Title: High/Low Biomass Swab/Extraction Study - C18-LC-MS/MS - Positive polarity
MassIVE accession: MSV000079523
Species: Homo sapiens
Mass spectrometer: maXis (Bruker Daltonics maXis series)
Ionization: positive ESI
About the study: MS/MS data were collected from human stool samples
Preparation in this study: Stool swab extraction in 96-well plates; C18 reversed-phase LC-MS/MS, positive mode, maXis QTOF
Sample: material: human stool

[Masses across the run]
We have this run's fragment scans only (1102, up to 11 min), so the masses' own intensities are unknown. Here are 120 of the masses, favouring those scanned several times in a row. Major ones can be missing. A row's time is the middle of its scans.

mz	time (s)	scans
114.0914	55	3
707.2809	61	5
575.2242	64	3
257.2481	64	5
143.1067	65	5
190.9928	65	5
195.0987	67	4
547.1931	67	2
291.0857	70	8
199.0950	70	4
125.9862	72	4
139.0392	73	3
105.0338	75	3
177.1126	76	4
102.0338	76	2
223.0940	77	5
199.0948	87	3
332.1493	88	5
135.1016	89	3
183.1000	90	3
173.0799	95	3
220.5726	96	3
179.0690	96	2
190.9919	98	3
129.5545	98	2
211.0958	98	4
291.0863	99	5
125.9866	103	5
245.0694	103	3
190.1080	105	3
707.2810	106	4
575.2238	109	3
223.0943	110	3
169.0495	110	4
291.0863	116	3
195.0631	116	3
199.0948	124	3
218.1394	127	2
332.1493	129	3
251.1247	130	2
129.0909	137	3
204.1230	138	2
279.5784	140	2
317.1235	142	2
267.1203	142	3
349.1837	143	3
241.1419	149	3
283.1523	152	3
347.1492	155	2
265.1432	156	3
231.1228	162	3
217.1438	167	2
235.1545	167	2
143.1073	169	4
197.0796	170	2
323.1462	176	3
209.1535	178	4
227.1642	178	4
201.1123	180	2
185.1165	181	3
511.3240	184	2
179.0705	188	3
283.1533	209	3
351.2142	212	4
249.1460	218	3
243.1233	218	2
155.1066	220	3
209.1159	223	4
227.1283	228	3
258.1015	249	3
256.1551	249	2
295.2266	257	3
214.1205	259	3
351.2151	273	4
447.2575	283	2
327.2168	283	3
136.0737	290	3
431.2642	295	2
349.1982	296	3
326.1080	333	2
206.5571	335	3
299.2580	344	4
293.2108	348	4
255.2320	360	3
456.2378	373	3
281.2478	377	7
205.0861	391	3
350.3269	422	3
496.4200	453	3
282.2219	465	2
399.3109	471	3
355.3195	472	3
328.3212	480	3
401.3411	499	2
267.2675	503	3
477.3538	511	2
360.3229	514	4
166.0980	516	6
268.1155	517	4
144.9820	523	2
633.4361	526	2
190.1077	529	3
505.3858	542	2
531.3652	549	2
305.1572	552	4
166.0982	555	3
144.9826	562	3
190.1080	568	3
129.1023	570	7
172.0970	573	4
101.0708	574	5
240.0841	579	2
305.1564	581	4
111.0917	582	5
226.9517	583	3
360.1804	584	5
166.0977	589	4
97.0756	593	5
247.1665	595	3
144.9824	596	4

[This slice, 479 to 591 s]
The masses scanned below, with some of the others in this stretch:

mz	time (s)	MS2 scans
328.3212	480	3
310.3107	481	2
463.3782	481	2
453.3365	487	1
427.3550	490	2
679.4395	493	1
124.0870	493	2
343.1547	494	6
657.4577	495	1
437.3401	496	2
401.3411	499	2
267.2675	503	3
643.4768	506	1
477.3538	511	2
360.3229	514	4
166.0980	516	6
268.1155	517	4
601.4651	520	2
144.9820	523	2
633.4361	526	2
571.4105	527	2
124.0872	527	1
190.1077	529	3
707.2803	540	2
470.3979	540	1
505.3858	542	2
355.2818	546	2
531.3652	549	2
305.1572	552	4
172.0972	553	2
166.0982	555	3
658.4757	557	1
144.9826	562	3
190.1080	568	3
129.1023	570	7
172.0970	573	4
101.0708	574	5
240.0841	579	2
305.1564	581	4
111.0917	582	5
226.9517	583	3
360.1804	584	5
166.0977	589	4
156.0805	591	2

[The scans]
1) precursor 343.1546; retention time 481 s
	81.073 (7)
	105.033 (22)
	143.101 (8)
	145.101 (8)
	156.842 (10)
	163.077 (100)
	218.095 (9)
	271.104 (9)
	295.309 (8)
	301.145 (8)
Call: Tentatively Di(propylene glycol) dibenzoate, CC(COCC(C)OC(=O)c1ccccc1)OC(=O)c1ccccc1 (C20H22O5, [M+H]+).
Annotated peaks:
  301.145 C18H21O4+ loss of C2H2O
  163.077 C10H11O2+
  145.101 C11H13+
  105.033 C7H5O+
Structure candidates for C20H22O5 [M+H]+, most likely first:
  54% Di(propylene glycol) dibenzoate, CC(COCC(C)OC(=O)c1ccccc1)OC(=O)c1ccccc1
  7% 2-(2-benzoyloxypropoxy)propyl benzoate, CC(COC(=O)c1ccccc1)OCC(C)OC(=O)c1ccccc1
  5% 3-(3-benzoyloxypropoxy)propyl benzoate, O=C(OCCCOCCCOC(=O)c1ccccc1)c1ccccc1
  34% other

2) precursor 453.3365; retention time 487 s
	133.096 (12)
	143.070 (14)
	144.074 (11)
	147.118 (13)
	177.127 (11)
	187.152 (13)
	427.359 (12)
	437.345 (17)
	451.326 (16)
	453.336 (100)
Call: Ion formula probably C30H45O3+.

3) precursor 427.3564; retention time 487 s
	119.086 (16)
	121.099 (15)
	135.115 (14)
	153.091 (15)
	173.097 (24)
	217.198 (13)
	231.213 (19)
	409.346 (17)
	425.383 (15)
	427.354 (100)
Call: Ion formula probably C29H47O2+.

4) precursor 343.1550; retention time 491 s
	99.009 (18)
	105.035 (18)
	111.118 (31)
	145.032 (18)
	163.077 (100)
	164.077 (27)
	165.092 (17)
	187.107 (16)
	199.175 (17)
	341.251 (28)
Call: Ion formula probably C20H23O5+. Some main peaks are unassigned, so the spectrum may be mixed.

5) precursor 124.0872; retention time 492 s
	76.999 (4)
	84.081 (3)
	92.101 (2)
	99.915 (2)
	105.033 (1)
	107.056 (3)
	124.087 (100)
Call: Composition C6H10N3+; not identified further. This scan alone may not settle the call.

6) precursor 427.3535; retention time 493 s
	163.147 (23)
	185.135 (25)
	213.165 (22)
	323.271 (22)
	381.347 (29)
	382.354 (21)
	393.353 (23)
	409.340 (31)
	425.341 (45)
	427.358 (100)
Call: Ion formula probably C29H47O2+. This scan alone may not settle the call.

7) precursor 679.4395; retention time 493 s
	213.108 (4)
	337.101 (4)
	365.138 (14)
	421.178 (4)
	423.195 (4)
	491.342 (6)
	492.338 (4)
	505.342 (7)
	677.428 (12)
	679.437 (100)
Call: Ion formula probably C36H64NaO10+. This ion alone may not settle the call.

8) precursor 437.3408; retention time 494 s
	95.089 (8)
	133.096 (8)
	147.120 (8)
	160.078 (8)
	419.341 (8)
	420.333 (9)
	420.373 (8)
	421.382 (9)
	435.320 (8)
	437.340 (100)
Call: Ion formula probably C30H45O2+. This scan alone may not settle the call.

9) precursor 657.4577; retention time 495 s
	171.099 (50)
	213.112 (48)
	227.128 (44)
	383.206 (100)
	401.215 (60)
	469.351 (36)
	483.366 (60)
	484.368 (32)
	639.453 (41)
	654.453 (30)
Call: Ion formula probably C36H65O10+.
Annotated peaks:
  639.453 C36H63O9+ loss of H2O
  483.366 C28H51O6+
  469.351 C27H49O6+
  401.215 C20H33O8+
  383.206 C20H31O7+
  227.128 C12H19O4+
  213.112 C11H17O4+

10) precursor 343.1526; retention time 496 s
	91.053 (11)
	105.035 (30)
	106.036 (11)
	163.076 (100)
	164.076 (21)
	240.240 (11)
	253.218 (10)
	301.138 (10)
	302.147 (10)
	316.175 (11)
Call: Likely Di(propylene glycol) dibenzoate, CC(COCC(C)OC(=O)c1ccccc1)OC(=O)c1ccccc1 or a close isomer (C20H22O5, [M+H]+).

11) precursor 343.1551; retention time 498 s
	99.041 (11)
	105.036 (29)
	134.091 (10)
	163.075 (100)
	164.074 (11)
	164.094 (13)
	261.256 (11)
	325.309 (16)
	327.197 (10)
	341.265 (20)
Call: Tentatively Di(propylene glycol) dibenzoate, CC(COCC(C)OC(=O)c1ccccc1)OC(=O)c1ccccc1 (C20H22O5, [M+H]+). Some main peaks are unassigned, so the spectrum may be mixed.

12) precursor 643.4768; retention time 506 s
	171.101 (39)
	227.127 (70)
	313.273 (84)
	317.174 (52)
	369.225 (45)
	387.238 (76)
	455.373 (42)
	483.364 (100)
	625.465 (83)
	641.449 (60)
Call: Losses from the precursor: H2O to 625.465.

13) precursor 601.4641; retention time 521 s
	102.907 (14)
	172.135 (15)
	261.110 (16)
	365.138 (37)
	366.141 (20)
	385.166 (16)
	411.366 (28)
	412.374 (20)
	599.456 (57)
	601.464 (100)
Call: Small ions: 172.135 C9H18NO2+.

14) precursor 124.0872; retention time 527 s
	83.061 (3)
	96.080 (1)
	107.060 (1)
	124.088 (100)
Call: Composition C6H10N3+; not identified further.
Annotated peaks:
  124.088 C6H10N3+ (precursor)
  107.060 C6H7N2+ loss of NH3
  83.061 C4H7N2+ loss of C2H3N

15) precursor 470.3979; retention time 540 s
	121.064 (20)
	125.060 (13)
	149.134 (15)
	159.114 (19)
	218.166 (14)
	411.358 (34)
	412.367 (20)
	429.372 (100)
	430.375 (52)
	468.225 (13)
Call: Candidate ion formulas, none certain: C26H52N3O4+ 0.08.

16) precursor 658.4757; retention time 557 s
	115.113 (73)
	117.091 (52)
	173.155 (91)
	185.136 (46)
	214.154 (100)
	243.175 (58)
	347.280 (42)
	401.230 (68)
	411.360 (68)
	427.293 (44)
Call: Small ions: 173.155 C10H21O2+, 115.113 C7H15O+.

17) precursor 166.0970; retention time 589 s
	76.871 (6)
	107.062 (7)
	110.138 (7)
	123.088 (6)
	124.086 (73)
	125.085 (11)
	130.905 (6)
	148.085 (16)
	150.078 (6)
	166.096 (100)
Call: Ion C8H12N3O+, likely [M+H]+ of C8H11N3O; structure open.
Annotated peaks:
  166.096 C8H12N3O+ (precursor)
  124.086 C6H10N3+ loss of C2H2O
  107.062 C6H7N2+ loss of C2H5NO

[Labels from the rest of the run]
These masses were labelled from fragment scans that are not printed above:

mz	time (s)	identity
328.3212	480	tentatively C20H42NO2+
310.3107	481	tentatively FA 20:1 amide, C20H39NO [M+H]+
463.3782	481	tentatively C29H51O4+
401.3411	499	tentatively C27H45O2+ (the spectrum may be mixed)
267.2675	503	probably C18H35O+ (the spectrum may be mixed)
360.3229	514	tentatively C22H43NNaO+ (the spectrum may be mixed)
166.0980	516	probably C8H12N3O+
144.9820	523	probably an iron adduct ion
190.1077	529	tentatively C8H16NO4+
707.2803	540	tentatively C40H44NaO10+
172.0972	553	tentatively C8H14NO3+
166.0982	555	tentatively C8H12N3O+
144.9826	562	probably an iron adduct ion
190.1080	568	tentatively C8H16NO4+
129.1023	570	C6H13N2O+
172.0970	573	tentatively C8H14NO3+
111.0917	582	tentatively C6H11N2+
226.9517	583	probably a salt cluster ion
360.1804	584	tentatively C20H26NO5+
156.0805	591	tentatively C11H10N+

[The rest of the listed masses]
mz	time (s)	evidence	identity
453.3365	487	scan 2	tentatively C30H45O3+
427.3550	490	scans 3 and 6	tentatively C29H47O2+
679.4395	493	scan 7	tentatively C36H64NaO10+
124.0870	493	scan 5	probably C6H10N3+
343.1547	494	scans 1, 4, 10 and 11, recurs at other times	likely Di(propylene glycol) dibenzoate or an isomer, C20H22O5 [M+H]+, usually a lab contaminant (perhaps background, or a peak's tail)
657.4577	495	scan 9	tentatively C36H65O10+
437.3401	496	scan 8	tentatively C30H45O2+
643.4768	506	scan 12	not assigned
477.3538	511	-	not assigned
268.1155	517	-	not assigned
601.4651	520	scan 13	not assigned
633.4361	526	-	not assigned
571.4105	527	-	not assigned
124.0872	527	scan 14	C6H10N3+
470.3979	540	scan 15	not assigned
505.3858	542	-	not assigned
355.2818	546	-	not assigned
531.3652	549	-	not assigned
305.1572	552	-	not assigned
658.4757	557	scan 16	not assigned
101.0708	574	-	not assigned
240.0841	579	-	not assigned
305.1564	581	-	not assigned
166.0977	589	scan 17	probably C8H11N3O [M+H]+